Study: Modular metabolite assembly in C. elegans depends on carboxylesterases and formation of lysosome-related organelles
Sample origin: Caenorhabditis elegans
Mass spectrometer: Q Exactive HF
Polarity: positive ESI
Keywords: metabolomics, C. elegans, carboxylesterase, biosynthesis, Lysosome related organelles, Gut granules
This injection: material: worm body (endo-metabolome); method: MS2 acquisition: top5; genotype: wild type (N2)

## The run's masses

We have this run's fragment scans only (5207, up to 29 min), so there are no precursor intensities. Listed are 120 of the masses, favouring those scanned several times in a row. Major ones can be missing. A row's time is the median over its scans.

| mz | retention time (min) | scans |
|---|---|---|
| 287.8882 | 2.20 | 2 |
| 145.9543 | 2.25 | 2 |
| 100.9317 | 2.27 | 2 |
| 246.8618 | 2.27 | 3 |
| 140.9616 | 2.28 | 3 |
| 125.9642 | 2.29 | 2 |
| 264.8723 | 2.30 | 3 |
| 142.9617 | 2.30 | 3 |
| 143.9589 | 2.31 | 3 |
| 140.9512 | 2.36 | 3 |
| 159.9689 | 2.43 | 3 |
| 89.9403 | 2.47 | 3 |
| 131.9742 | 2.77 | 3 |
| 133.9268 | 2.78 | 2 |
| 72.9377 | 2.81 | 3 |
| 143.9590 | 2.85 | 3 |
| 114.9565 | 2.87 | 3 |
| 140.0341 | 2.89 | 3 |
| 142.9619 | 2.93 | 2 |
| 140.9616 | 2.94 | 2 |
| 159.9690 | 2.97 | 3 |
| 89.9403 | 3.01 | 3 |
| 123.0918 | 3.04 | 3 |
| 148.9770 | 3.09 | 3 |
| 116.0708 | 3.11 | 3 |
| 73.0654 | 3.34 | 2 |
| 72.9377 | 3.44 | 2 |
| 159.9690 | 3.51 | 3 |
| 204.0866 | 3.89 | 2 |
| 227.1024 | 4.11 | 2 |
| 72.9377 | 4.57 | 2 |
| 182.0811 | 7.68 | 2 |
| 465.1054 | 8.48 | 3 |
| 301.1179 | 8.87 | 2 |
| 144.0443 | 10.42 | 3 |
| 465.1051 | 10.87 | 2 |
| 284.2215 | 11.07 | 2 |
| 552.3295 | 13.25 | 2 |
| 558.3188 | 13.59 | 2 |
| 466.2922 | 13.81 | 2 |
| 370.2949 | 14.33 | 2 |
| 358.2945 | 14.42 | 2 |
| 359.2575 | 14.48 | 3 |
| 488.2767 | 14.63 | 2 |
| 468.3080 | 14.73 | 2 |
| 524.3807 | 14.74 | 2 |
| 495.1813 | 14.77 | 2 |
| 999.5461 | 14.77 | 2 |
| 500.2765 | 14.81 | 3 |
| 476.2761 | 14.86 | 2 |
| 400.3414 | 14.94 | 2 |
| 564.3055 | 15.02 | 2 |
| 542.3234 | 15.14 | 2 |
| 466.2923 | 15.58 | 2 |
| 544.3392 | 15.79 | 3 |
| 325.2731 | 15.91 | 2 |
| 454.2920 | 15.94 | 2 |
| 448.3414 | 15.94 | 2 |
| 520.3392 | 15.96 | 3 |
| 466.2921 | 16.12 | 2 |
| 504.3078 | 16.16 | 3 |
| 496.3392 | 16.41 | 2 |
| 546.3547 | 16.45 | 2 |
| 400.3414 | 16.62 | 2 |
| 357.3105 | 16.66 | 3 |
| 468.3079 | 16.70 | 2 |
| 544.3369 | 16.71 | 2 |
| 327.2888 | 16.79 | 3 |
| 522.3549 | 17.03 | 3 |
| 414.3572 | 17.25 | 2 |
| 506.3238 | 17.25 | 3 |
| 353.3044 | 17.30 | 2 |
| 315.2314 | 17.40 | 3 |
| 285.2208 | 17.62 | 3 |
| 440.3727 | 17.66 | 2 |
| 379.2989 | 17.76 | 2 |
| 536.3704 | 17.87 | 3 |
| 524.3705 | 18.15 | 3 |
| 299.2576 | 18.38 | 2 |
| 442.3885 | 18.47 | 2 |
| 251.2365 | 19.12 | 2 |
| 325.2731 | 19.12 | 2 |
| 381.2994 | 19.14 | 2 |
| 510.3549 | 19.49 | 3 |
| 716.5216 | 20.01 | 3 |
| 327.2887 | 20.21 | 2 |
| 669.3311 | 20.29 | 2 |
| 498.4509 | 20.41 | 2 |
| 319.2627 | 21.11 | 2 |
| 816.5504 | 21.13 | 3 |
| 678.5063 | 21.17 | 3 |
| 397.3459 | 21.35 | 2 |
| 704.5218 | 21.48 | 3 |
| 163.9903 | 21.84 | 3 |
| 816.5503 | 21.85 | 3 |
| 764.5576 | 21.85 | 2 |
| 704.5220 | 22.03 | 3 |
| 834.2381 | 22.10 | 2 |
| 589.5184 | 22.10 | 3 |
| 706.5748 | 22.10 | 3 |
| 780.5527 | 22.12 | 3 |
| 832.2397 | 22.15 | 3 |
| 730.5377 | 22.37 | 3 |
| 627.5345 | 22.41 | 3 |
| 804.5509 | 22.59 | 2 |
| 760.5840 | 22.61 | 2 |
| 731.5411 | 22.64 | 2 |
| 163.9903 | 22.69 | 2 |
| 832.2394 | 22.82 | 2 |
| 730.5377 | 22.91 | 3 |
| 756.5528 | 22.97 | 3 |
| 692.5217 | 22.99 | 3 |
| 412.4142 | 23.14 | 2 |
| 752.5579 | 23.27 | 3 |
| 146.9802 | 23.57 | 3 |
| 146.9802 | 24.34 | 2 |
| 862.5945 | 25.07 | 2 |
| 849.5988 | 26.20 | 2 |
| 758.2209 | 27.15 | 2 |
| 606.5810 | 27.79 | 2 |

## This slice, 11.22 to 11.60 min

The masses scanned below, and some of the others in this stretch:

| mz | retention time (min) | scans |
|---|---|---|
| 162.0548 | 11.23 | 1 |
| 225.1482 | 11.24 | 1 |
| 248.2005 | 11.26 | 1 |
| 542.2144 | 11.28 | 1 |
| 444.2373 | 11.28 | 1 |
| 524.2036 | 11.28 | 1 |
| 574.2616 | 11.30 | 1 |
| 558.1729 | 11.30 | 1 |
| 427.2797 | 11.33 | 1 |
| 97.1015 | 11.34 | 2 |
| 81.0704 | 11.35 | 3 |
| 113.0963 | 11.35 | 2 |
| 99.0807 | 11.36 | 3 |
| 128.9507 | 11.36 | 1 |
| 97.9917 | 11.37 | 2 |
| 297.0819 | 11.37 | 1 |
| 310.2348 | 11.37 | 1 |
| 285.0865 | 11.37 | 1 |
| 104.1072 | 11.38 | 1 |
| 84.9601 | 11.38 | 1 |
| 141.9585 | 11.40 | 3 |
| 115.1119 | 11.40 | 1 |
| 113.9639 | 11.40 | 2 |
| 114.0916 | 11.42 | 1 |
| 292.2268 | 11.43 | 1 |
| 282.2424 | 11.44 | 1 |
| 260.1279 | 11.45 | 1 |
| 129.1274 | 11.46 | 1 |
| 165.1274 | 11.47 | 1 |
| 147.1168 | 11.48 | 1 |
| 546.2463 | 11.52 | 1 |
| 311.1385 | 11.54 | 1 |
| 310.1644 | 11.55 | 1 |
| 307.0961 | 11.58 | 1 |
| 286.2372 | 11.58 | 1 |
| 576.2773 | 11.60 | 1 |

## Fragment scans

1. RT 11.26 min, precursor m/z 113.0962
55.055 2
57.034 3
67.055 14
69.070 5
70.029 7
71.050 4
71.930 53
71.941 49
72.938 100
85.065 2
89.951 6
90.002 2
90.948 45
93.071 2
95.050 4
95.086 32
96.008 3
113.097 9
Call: Ion formula probably C7H13O+. Much of the strong signal is not assigned to this ion.

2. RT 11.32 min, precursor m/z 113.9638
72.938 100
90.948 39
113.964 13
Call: Likely iron adduct ion: FeC2H4NO+. Estimated probability 0.97.

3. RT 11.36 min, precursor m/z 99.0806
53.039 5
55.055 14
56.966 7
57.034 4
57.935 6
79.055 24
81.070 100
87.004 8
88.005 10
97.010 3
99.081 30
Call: C6H11O+; most likely C6H10O as [M+H]+. No structure assigned. Estimated probability 0.79.
Peaks:
- 53.039 = C4H5+ (loss of C2H6O)
- 55.055 = C4H7+ (loss of C2H4O)
- 81.070 = C6H9+ (loss of H2O)
- 99.081 = precursor
Structure candidates for C6H10O [M+H]+, most likely first:
- 0.10 Cyclohexanone, O=C1CCCCC1
- 0.90 none of these

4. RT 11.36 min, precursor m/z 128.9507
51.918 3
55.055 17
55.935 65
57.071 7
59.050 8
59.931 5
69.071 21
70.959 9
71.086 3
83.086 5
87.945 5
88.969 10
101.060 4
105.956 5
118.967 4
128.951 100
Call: Not annotated.

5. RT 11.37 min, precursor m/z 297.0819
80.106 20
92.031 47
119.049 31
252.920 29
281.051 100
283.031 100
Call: Ion formula probably C12H13F3N2NaO2+. Estimated probability 0.66.
Peaks:
- 92.031 = C3H4F2N+
- 119.049 = C8H7O+ (loss of C4H6F3N2NaO)
- 281.051 = C11H9F3N2NaO2+ (loss of CH4)

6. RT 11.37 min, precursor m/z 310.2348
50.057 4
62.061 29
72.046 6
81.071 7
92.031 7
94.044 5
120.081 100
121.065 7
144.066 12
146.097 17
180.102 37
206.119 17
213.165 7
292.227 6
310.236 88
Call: C16H33NNaO3+; most likely C16H33NO3 as [M+Na]+. No structure assigned. Estimated probability 0.90. Class: Organonitrogen compounds. Another ion of the same compound would help confirm this.
Peaks:
- 62.061 = C2H8NO+
- 72.046 = C3H6NO+
- 81.071 = C6H9+
- 120.081 = C8H10N+
- 121.065 = C8H9O+
- 310.236 = precursor

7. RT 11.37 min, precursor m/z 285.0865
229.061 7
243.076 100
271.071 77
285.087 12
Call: C15H13N2O4+; most likely C15H12N2O4 as [M+H]+. No structure assigned. Estimated probability 0.98.
Peaks:
- 229.061 = C12H9N2O3+ (loss of C3H4O)
- 243.076 = C13H11N2O3+ (loss of C2H2O)
- 285.087 = precursor
Structure candidates for C15H12N2O4 [M+H]+, most likely first:
- 0.37 dimethyl 9H-pyrido[3,4-b]indole-1,3-dicarboxylate, COC(=O)c1cc2c([nH]c3ccccc32)c(C(=O)OC)n1
- 0.09 methyl 4-acetyloxy-9H-pyrido[3,4-b]indole-1-carboxylate, COC(=O)c1ncc(OC(C)=O)c2c1[nH]c1ccccc12
- 0.03 methyl 6-methoxy-1-oxo-4H-4,7-phenanthroline-3-carboxylate, COC(=O)c1cc(=O)c2c(cc(OC)c3ncccc32)[nH]1
- 0.51 none of these

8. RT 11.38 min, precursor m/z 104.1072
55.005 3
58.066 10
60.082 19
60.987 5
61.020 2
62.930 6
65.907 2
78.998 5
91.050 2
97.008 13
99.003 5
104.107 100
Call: Likely Choline, C[N+](C)(C)CCO or a close isomer (C5H14NO, [M]+).

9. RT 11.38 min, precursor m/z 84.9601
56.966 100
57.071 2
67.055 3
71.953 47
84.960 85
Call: Likely inorganic or metal-containing ion. Estimated probability 0.80.

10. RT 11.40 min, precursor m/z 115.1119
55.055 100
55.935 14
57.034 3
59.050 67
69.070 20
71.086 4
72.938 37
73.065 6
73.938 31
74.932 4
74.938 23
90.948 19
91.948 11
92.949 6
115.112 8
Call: C7H15O+; most likely C7H14O as [M+H]+. No structure assigned. Estimated probability 0.85.
Peaks:
- 55.055 = C4H7+ (loss of C3H8O)
- 59.050 = C3H7O+ (loss of C4H8)
- 69.070 = C5H9+ (loss of C2H6O)
- 73.065 = C4H9O+ (loss of C3H6)
- 115.112 = precursor
Structure candidates for C7H14O [M+H]+, most likely first:
- 0.20 5-Methyl-2-hexanone, CC(=O)CCC(C)C
- 0.09 Heptanal, CCCCCCC=O
- 0.06 4-methyl-2-hexanone, CCC(C)CC(C)=O
- 0.05 3-Heptanone, CCCCC(=O)CC
- 0.03 5-Methylhexan-3-one, CCC(=O)CC(C)C
- 0.57 none of these

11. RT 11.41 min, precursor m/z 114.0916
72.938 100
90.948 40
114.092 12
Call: Ion formula probably C6H12NO+. Much of the strong signal is not assigned to this ion.

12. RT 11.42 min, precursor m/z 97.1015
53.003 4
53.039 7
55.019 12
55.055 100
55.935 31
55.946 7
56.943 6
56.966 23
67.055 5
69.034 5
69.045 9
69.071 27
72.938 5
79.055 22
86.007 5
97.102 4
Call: Neutral losses: C2H4 to 69.071, C3H6 to 55.055. Fragments with one fitting formula: 69.071 C5H9+, 53.039 C4H5+.

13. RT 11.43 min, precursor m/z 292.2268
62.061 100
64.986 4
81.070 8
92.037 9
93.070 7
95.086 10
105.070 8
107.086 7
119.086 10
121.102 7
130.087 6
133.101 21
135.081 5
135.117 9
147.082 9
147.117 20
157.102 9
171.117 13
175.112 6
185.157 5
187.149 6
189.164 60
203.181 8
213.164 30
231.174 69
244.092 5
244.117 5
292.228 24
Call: Lipid: NAE 16:4 (C18H29NO2, [M+H]+).
Peaks:
- 62.061 = C2H8NO+
- 81.070 = C6H9+
- 93.070 = C7H9+ (loss of C11H21NO2)
- 95.086 = C7H11+ (loss of C11H19NO2)
- 105.070 = C8H9+ (loss of C10H21NO2)
- 107.086 = C8H11+ (loss of C10H19NO2)
- 119.086 = C9H11+ (loss of C9H19NO2)
- 121.102 = C9H13+ (loss of C9H17NO2)
- 130.087 = C6H12NO2+ (loss of C12H18)
- 133.101 = C10H13+ (loss of C8H17NO2)
- 135.081 = C9H11O+ (loss of C9H19NO)
- 135.117 = C10H15+ (loss of C8H15NO2)
- 147.082 = C10H11O+ (loss of C8H19NO)
- 147.117 = C11H15+ (loss of C7H15NO2)
- 157.102 = C12H13+
- 175.112 = C12H15O+ (loss of C6H15NO)
- 187.149 = C14H19+ (loss of C4H11NO2)
- 189.164 = C14H21+ (loss of C4H9NO2)
- 203.181 = C15H23+ (loss of C3H7NO2)
- 213.164 = C16H21+
- 231.174 = C16H23O+ (loss of C2H7NO)
- 292.228 = precursor

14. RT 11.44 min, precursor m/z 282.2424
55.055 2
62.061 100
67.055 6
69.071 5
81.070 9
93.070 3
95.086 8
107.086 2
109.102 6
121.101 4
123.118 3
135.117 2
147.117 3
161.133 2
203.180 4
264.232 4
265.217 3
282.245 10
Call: NAE 15:2, C17H31NO2, [M+H]+; N-acylethanolamine by its class-specific fragments.
Peaks:
- 62.061 = C2H8NO+
- 67.055 = C5H7+
- 69.071 = C5H9+
- 81.070 = C6H9+
- 95.086 = C7H11+ (loss of C10H21NO2)
- 109.102 = C8H13+ (loss of C9H19NO2)
- 121.101 = C9H13+ (loss of C8H19NO2)
- 203.180 = C15H23+
- 282.245 = precursor

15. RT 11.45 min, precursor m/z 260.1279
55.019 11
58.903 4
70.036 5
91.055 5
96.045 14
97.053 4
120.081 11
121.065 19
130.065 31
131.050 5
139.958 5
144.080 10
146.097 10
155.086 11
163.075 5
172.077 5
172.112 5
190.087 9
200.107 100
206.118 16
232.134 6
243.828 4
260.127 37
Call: The ion is C15H18NO3+. Estimated probability 0.99.
Peaks:
- 55.019 = C3H3O+
- 91.055 = C7H7+ (loss of C8H11NO3)
- 96.045 = C5H6NO+ (loss of C10H12O2)
- 120.081 = C8H10N+ (loss of C7H8O3)
- 121.065 = C8H9O+ (loss of C7H9NO2)
- 130.065 = C9H8N+ (loss of C6H10O3)
- 131.050 = C9H7O+ (loss of C6H11NO2)
- 144.080 = C10H10N+ (loss of C5H8O3)
- 146.097 = C10H12N+ (loss of C5H6O3)
- 155.086 = C12H11+ (loss of C3H7NO3)
- 163.075 = C10H11O2+ (loss of C5H7NO)
- 172.077 = C11H10NO+ (loss of C4H8O2)
- 172.112 = C12H14N+ (loss of C3H4O3)
- 190.087 = C11H12NO2+ (loss of C4H6O)
- 200.107 = C13H14NO+ (loss of C2H4O2)
- 206.118 = C12H16NO2+ (loss of C3H2O)
- 232.134 = C14H18NO2+ (loss of CO)
- 260.127 = precursor

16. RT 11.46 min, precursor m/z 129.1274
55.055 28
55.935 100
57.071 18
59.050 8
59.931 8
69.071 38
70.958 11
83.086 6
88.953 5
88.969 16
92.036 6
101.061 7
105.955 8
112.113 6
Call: C8H17O+; most likely C8H16O as [M+H]+. No structure assigned.

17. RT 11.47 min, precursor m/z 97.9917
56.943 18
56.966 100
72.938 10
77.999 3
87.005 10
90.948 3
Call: Likely inorganic or metal-containing ion. Estimated probability 0.80.

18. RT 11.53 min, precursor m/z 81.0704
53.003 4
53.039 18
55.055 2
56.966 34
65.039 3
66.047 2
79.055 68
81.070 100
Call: Neutral losses: C2H4 to 53.039. Fragments with one fitting formula: 79.055 C6H7+.

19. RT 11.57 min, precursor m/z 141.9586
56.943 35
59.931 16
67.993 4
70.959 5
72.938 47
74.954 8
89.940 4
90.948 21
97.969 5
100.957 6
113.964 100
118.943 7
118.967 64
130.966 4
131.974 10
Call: Likely inorganic or metal-containing ion. Estimated probability 0.80.

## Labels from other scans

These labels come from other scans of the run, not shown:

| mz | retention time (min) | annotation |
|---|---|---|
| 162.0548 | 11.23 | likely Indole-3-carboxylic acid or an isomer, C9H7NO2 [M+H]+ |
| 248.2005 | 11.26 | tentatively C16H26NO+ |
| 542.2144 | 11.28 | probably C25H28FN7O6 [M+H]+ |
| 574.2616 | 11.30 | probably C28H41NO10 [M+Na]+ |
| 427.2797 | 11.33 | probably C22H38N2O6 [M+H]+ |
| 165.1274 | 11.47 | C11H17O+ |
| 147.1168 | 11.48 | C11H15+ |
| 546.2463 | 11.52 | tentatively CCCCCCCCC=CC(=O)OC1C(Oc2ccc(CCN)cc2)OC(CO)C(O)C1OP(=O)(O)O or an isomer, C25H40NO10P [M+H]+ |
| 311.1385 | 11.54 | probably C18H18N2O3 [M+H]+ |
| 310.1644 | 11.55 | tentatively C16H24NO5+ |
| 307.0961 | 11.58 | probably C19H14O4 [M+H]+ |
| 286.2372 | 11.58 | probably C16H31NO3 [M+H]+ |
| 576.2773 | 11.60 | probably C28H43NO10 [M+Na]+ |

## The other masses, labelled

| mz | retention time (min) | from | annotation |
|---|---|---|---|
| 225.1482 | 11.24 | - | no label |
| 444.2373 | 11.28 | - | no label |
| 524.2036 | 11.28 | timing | probably [M+H-H2O]+ of the molecule that gives 542.2144 (C25H28FN7O6) |
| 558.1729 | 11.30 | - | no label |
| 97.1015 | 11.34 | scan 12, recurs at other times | no label (perhaps background, or a peak's tail) |
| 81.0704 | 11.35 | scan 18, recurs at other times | no label (perhaps background, or a peak's tail) |
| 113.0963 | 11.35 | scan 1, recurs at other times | tentatively C7H13O+ (the spectrum may be mixed) (perhaps background, or a peak's tail) |
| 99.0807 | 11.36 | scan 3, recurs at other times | probably C6H10O [M+H]+ (perhaps background, or a peak's tail) |
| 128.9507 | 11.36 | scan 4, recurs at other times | no label (perhaps background, or a peak's tail) |
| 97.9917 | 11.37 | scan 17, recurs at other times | probably an inorganic or metal-containing ion (perhaps background, or a peak's tail) |
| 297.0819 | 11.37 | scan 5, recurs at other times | tentatively C12H13F3N2NaO2+ (perhaps background, or a peak's tail) |
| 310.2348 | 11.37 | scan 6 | probably C16H33NO3 [M+Na]+ |
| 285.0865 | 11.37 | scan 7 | probably C15H12N2O4 [M+H]+ |
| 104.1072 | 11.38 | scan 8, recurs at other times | likely Choline or an isomer, C5H14NO [M]+ (perhaps background, or a peak's tail) |
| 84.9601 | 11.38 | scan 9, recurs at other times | probably an inorganic or metal-containing ion (perhaps background, or a peak's tail) |
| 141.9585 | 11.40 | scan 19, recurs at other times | probably an inorganic or metal-containing ion (perhaps background, or a peak's tail) |
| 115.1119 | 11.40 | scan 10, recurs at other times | probably C7H14O [M+H]+ (perhaps background, or a peak's tail) |
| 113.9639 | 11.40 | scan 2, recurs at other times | probably an iron adduct ion (perhaps background, or a peak's tail) |
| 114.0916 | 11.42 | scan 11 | tentatively C6H12NO+ (the spectrum may be mixed) |
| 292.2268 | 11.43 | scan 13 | NAE 16:4, C18H29NO2 [M+H]+ |
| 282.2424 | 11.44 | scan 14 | NAE 15:2, C17H31NO2 [M+H]+ |
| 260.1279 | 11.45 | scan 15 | C15H18NO3+ |
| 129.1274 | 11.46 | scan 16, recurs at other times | probably C8H16O [M+H]+ (perhaps background, or a peak's tail) |

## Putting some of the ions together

- At 11.28 min, 2 masses probably come from one molecule, C25H28FN7O6: 542.2144 [M+H]+ and 524.2036 [M+H-H2O]+.